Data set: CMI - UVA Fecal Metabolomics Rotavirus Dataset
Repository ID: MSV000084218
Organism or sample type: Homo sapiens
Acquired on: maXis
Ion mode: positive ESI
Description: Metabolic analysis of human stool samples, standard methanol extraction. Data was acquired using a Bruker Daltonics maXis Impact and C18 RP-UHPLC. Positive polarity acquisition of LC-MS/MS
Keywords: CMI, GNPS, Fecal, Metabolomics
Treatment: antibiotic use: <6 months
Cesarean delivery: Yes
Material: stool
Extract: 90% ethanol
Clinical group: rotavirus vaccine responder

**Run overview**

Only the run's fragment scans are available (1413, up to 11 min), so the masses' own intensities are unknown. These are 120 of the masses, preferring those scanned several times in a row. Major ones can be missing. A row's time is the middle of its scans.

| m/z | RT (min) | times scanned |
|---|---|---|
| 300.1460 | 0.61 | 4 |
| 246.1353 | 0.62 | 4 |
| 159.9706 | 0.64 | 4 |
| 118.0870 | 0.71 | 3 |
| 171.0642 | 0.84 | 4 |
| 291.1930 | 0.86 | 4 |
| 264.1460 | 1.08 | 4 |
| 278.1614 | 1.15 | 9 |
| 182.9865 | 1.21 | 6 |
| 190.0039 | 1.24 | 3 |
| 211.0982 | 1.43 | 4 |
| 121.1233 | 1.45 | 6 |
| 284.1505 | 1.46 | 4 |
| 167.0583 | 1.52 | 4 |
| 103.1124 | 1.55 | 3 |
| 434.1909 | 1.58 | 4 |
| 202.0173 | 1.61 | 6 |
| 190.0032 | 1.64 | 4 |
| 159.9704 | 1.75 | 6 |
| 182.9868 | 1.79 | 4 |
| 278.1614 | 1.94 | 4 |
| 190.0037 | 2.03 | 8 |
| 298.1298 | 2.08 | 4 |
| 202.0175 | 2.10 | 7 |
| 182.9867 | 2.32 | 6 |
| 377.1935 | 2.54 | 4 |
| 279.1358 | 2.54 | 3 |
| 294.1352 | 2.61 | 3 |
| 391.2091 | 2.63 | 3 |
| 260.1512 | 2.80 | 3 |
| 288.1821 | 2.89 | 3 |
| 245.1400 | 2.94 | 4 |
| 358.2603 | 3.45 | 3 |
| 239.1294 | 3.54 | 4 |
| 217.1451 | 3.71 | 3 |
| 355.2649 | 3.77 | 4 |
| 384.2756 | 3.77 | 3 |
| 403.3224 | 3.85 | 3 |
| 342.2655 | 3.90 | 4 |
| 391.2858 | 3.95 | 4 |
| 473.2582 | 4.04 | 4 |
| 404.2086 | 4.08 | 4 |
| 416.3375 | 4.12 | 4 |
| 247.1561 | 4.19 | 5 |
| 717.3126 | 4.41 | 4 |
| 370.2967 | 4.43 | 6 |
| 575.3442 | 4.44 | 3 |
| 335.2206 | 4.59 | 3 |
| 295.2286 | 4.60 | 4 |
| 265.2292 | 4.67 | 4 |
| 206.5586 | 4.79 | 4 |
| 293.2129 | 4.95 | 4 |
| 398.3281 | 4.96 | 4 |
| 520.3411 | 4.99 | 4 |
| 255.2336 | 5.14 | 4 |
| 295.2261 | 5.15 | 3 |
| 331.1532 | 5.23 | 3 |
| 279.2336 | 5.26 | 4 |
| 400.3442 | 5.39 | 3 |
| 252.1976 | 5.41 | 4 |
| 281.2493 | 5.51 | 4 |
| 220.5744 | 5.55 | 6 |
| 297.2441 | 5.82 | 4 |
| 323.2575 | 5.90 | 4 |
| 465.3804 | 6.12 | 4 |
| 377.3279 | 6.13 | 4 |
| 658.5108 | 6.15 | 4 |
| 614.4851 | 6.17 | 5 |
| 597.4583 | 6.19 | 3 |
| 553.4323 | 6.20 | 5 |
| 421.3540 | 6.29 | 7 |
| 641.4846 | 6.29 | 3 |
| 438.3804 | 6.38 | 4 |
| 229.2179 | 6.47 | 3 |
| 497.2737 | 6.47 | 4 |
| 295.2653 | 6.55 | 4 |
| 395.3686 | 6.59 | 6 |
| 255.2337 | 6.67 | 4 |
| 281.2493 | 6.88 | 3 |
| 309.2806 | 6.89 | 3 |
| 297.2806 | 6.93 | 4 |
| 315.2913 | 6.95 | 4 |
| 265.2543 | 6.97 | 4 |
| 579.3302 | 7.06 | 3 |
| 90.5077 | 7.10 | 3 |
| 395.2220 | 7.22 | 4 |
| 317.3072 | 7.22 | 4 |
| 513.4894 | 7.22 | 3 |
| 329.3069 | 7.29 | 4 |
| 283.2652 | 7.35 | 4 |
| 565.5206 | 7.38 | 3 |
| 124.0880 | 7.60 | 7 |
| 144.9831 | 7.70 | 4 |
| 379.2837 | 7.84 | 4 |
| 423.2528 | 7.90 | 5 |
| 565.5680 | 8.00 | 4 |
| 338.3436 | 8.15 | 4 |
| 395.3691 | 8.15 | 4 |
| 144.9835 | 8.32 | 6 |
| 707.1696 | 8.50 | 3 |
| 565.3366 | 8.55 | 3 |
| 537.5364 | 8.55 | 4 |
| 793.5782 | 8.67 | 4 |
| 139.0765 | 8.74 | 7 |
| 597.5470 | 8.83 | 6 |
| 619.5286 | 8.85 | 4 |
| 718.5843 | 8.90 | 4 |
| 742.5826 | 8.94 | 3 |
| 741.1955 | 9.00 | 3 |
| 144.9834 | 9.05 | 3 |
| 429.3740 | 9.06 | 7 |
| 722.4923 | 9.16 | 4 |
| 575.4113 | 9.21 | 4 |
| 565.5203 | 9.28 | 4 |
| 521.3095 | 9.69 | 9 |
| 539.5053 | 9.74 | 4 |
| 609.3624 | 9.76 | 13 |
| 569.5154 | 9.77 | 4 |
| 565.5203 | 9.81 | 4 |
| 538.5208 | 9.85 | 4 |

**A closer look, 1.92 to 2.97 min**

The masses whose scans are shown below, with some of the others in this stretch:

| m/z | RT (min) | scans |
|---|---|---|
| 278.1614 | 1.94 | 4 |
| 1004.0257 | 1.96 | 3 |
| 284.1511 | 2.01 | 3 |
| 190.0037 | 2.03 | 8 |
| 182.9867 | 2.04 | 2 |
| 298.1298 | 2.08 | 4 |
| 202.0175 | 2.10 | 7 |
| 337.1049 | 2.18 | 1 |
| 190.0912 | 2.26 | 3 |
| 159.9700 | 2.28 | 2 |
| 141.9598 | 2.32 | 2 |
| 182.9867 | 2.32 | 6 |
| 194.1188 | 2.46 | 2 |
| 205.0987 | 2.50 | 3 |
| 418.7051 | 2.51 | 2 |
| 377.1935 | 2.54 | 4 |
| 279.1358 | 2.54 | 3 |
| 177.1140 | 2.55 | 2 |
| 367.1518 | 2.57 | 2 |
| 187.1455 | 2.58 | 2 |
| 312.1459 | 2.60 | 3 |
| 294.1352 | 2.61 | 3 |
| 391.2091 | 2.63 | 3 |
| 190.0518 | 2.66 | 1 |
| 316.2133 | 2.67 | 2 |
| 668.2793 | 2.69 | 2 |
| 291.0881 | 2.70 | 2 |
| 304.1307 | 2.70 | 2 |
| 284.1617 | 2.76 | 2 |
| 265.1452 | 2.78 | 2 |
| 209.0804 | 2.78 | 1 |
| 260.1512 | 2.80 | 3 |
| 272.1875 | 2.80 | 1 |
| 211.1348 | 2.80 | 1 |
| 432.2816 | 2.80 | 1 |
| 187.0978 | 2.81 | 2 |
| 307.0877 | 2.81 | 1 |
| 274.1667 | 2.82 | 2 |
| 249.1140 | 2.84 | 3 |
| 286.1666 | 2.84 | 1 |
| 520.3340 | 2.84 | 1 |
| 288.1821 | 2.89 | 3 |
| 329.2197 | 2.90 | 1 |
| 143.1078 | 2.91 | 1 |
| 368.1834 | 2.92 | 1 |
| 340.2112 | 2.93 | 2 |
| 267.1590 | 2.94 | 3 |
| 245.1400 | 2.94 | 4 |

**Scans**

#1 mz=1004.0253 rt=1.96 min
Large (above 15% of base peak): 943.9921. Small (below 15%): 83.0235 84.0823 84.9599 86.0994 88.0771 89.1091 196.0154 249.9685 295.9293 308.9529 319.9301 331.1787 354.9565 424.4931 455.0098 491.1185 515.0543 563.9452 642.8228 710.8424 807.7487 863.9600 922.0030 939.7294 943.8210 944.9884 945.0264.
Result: Fragments with one fitting formula: 89.1091 C4H13N2+, 83.0235 C3H3N2O+.

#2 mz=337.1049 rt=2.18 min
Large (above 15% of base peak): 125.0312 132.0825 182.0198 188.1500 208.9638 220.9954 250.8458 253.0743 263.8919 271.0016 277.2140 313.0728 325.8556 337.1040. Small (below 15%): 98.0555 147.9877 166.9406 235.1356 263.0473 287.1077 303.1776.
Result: Tentative composition C18H18NaO5+. Another ion of the same compound would help confirm this. Much of the strong signal is not assigned to this ion.

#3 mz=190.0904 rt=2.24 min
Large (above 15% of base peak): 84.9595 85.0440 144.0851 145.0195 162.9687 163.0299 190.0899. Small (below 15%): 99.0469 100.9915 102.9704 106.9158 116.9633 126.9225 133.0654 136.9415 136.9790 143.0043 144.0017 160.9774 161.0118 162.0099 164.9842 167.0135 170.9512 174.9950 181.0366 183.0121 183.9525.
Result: Tentative composition C8H16NO2S+. A better scan would help confirm this. Much of the strong signal is not assigned to this ion.

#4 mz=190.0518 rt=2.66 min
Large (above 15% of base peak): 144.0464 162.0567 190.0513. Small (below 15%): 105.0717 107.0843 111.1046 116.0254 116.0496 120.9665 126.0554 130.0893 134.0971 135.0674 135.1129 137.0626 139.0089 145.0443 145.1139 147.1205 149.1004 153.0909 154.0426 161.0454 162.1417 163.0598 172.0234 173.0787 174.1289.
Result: Ion C10H8NO3+, likely [M+H]+ of C10H7NO3; structure open. A better scan would help confirm this.
Peak assignments: 116.0496 C8H6N+; 144.0464 C9H6NO+; 162.0567 C9H8NO2+; 190.0513 C10H8NO3+ precursor
Ranked candidates for C10H7NO3 [M+H]+: Kynurenic acid, O=C(O)c1cc(=O)c2ccccc2[nH]1 (23%); 8-hydroxy-2-quinolinecarboxylic acid, O=C(O)c1ccc2cccc(O)c2n1 (13%); none of these (64%)

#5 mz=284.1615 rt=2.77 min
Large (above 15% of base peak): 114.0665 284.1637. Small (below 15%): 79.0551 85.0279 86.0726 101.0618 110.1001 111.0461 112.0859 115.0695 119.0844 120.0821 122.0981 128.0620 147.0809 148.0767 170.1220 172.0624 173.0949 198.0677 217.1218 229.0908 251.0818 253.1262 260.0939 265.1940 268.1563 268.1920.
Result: Fragments with one fitting formula: 122.0981 C8H12N+, 120.0821 C8H10N+, 111.0461 C6H7O2+, 101.0618 C5H9O2+, 79.0551 C6H7+. Ranked ion formulas (unconfirmed): C13H22N3O4+, score 0.10.

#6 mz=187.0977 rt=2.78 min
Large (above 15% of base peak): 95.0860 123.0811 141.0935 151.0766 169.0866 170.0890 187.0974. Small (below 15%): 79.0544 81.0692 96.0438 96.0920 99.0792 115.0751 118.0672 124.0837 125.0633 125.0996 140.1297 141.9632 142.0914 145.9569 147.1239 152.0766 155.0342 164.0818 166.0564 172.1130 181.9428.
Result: Ion C9H15O4+, likely [M+H]+ of C9H14O4; structure open. A better scan would help confirm this.
Peak assignments: 79.0544 C6H7+; 81.0692 C6H9+; 95.0860 C7H11+; 123.0811 C8H11O+; 151.0766 C9H11O2+; 169.0866 C9H13O3+; 187.0974 C9H15O4+ precursor

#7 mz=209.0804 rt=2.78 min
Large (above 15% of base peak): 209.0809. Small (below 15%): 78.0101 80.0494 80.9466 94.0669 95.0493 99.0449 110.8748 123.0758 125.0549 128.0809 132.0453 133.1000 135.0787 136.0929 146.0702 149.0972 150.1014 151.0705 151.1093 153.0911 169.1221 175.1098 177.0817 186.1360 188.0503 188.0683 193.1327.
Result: Elutes with scan 6, and together they fit one molecule, C9H14O4, as [M+H]+ there and [M+Na]+ here. The ion is then C9H14NaO4+.

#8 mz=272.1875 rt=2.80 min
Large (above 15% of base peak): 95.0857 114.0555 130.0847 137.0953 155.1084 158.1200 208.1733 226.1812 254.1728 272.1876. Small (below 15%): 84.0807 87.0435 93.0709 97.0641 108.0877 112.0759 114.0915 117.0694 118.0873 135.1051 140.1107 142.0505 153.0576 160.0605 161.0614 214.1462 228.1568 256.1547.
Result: Ion C14H26NO4+, likely [M+H]+ of C14H25NO4; structure open. Class: Carboxylic acids and derivatives.
Peak assignments: 84.0807 C5H10N+; 87.0435 C4H7O2+; 93.0709 C7H9+; 95.0857 C7H11+; 112.0759 C6H10NO+; 114.0555 C5H8NO2+; 114.0915 C6H12NO+; 118.0873 C5H12NO2+; 142.0505 C6H8NO3+; 155.1084 C9H15O2+; 158.1200 C8H16NO2+; 160.0605 C6H10NO4+; 214.1462 C11H20NO3+; 226.1812 C13H24NO2+; 256.1547 C13H22NO4+; 272.1876 C14H26NO4+ precursor
Ranked candidates for C14H25NO4 [M+H]+: CC(=O)CCCCCCC(=O)NC(C(=O)O)C(C)C (in silico) (7%); CC(C)C(NC(=O)CCCCCCCC=O)C(=O)O (in silico) (6%); none of these (87%)

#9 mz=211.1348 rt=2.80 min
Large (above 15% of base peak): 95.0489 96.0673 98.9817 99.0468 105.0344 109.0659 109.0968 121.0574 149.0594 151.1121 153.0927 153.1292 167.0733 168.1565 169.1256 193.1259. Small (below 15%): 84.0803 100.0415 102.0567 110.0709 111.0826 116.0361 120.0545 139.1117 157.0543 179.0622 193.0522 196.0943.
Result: Precursor loses C2H2O to 169.1256. Fragments with one fitting formula: 153.1292 C10H17O+.

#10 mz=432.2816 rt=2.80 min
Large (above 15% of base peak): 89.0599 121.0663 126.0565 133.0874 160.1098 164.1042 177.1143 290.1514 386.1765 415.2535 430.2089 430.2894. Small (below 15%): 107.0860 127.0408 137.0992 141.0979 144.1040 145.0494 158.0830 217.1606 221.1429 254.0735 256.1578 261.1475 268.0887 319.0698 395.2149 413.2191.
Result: Tentatively Nonaethylene glycol, OCCOCCOCCOCCOCCOCCOCCOCCOCCO (C18H38O10, [M+NH4]+). Another ion of the same compound would help confirm this.
Peak assignments: 89.0599 C4H9O2+; 107.0860 C8H11+; 121.0663 C8H9O+; 127.0408 C6H7O3+; 133.0874 C6H13O3+; 145.0494 C6H9O4+; 158.0830 C7H12NO3+; 177.1143 C8H17O4+; 217.1606 C15H21O+; 415.2535 C18H39O10+

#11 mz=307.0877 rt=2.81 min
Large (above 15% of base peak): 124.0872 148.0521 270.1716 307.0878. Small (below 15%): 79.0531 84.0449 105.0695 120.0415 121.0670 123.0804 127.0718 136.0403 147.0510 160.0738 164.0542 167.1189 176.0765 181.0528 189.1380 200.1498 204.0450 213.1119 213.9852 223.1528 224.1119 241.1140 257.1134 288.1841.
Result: Tentatively Cc1cc(C)nc(NS(=O)(=O)c2ccc(NC=O)cc2)n1 (C13H14N4O3S, [M+H]+). Class: Benzene and substituted derivatives. A better scan would help confirm this.
Peak assignments: 84.0449 C4H6NO+; 105.0695 C8H9+; 123.0804 C8H11O+; 124.0872 C6H10N3+; 136.0403 C7H6NO2+; 148.0521 C7H6N3O+; 160.0738 C5H10N3O3+; 164.0542 C9H10NS+; 204.0450 C6H10N3O3S+; 307.0878 C13H15N4O3S+ precursor
Ranked candidates for C13H14N4O3S [M+H]+: Cc1cc(C)nc(NS(=O)(=O)c2ccc(NC=O)cc2)n1 (67%); none of these (33%)

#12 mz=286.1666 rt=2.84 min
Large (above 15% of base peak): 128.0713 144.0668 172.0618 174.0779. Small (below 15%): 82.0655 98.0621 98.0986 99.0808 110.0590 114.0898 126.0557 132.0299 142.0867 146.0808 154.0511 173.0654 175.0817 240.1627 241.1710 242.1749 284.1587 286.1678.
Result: Tentative composition C14H24NO5+.
Peak assignments: 82.0655 C5H8N+; 128.0713 C6H10NO2+; 132.0299 C4H6NO4+; 142.0867 C7H12NO2+; 144.0668 C6H10NO3+; 172.0618 C7H10NO4+; 174.0779 C7H12NO4+; 240.1627 C13H22NO3+; 242.1749 C13H24NO3+; 286.1678 C14H24NO5+ precursor

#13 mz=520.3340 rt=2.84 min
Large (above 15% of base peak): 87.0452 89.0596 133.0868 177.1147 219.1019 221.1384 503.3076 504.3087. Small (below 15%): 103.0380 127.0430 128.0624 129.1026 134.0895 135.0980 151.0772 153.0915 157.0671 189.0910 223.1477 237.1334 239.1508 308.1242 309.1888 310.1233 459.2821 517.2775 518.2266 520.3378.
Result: Likely undecaethylene glycol, OCCOCCOCCOCCOCCOCCOCCOCCOCCOCCOCCO (C22H46O12, [M+NH4]+). Class: Organooxygen compounds.
Peak assignments: 87.0452 C4H7O2+; 89.0596 C4H9O2+; 133.0868 C6H13O3+; 151.0772 C9H11O2+; 153.0915 C9H13O2+; 157.0671 C11H9O+; 177.1147 C8H17O4+; 189.0910 C12H13O2+; 219.1019 C13H15O3+; 221.1384 C10H21O5+; 237.1334 C10H21O6+; 239.1508 C10H23O6+; 459.2821 C20H43O11+; 503.3076 C22H47O12+; 520.3378 C22H50NO12+ precursor
Ranked candidates for C22H46O12 [M+NH4]+: undecaethylene glycol, OCCOCCOCCOCCOCCOCCOCCOCCOCCOCCOCCO (90%); none of these (10%)

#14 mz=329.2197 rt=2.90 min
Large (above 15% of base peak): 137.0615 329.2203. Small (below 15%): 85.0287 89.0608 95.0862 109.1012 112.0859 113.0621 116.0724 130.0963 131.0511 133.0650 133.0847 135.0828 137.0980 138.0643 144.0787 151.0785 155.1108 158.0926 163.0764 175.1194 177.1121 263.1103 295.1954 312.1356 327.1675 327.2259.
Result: Ion C15H29N4O4+, likely [M+H]+ of C15H28N4O4; structure open. Class: Carboxylic acids and derivatives. A better scan would help confirm this.
Peak assignments: 85.0287 C4H5O2+; 95.0862 C7H11+; 109.1012 C8H13+; 116.0724 C5H10NO2+; 131.0511 C9H7O+; 133.0650 C9H9O+; 137.0615 C8H9O2+; 137.0980 C9H13O+; 144.0787 C5H10N3O2+; 158.0926 C6H12N3O2+; 163.0764 C10H11O2+; 175.1194 C6H15N4O2+; 329.2203 C15H29N4O4+ precursor

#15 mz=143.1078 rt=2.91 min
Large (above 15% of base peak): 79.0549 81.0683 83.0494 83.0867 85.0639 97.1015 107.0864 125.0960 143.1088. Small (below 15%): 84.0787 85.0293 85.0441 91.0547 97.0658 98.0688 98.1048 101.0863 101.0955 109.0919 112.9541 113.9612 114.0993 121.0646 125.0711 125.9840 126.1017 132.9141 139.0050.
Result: Ion C8H15O2+, likely [M+H]+ of C8H14O2; structure open.
Peak assignments: 79.0549 C6H7+; 83.0494 C5H7O+; 83.0867 C6H11+; 85.0293 C4H5O2+; 91.0547 C7H7+; 97.0658 C6H9O+; 97.1015 C7H13+; 101.0955 C6H13O+; 107.0864 C8H11+; 125.0960 C8H13O+; 143.1088 C8H15O2+ precursor

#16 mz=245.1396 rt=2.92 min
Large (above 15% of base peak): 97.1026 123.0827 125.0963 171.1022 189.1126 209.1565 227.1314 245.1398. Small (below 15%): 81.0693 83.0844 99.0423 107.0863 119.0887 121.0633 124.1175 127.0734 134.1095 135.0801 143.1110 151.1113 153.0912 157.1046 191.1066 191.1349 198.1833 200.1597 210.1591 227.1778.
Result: Ion formula C12H21O5+; adduct and structure open.

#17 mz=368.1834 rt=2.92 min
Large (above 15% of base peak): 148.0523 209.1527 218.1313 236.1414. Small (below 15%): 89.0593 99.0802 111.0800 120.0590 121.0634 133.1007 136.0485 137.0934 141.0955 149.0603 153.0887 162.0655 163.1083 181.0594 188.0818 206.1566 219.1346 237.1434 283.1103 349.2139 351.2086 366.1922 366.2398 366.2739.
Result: Ion C17H26N3O6+, likely [M+H]+ of C17H25N3O6; structure open. Class: Pyrimidine nucleosides. A better scan would help confirm this.
Peak assignments: 99.0802 C6H11O+; 137.0934 C4H13N2O3+; 148.0523 C7H6N3O+; 149.0603 C9H9O2+; 153.0887 C4H13N2O4+; 163.1083 C6H15N2O3+; 188.0818 C10H10N3O+; 209.1527 C8H21N2O4+; 218.1313 C12H16N3O+; 236.1414 C12H18N3O2+
Ranked candidates for C17H25N3O6 [M+H]+: CCCCCC(O)c1cnc2ccn(C3OC(CO)C(O)C3O)c(=O)n12 (in silico) (12%); none of these (88%)

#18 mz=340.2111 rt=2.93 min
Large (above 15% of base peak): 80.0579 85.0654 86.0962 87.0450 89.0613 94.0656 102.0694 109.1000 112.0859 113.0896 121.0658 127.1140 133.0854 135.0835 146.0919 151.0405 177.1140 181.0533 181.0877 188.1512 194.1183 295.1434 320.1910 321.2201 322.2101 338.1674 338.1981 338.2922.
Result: Fragments with one fitting formula: 94.0656 C6H8N+, 89.0613 C4H9O2+, 87.0450 C4H7O2+, 86.0962 C5H12N+. Possible markers: 89.0613 (polyethylene glycol unit), 86.0962 (leucine or isoleucine immonium).

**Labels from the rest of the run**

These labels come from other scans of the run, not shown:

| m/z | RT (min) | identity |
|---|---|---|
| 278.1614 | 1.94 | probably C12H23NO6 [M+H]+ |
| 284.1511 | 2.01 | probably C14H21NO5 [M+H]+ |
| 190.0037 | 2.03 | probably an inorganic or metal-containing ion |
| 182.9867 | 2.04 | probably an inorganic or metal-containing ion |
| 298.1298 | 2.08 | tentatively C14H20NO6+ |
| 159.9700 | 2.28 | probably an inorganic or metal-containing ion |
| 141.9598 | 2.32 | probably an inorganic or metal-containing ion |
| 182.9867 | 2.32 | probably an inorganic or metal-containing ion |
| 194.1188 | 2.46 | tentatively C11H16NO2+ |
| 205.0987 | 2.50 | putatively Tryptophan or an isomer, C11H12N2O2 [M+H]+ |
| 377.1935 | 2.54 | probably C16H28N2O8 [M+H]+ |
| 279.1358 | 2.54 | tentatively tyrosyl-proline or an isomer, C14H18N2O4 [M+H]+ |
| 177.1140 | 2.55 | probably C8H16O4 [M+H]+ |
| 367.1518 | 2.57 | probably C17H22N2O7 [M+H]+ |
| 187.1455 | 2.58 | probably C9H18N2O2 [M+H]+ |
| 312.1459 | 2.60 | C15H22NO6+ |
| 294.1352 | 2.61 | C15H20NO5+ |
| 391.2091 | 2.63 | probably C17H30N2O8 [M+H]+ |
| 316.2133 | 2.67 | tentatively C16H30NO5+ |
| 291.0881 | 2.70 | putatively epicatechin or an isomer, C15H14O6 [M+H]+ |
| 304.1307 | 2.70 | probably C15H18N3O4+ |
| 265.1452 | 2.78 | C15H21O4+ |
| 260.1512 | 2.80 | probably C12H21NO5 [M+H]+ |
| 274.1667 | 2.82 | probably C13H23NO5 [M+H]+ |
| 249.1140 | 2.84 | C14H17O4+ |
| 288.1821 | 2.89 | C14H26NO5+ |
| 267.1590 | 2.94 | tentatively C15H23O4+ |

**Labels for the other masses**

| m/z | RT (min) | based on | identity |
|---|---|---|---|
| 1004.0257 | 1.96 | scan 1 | unlabelled |
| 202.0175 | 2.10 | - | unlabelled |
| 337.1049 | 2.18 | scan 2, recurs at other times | tentatively C18H18NaO5+ (the spectrum may be mixed) (perhaps background, or a peak's tail) |
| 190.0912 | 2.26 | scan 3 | tentatively C8H16NO2S+ (the spectrum may be mixed) |
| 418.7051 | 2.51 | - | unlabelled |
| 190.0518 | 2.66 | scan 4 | probably C10H7NO3 [M+H]+ |
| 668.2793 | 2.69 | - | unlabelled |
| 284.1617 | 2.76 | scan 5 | unlabelled |
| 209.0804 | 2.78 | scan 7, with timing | probably [M+Na]+ of the molecule that gives 187.0978 (C9H14O4) |
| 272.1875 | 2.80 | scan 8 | probably C14H25NO4 [M+H]+ |
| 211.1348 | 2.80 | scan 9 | unlabelled |
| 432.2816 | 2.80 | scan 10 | tentatively Nonaethylene glycol, C18H38O10 [M+NH4]+, usually a lab contaminant |
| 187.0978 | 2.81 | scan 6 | probably C9H14O4 [M+H]+ |
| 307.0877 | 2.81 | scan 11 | tentatively Cc1cc(C)nc(NS(=O)(=O)c2ccc(NC=O)cc2)n1, C13H14N4O3S [M+H]+ |
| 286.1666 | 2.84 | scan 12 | tentatively C14H24NO5+ |
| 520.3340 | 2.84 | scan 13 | likely undecaethylene glycol, C22H46O12 [M+NH4]+, usually a lab contaminant |
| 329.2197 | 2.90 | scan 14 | probably C15H28N4O4 [M+H]+ |
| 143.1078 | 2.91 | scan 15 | probably C8H14O2 [M+H]+ |
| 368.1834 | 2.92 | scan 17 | probably C17H25N3O6 [M+H]+ |
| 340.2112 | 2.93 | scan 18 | unlabelled |
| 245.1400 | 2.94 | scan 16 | probably C12H21O5+ |

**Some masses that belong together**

- At 2.81 min, 2 masses probably come from one molecule, C9H14O4: 187.0978 [M+H]+ and 209.0804 [M+Na]+.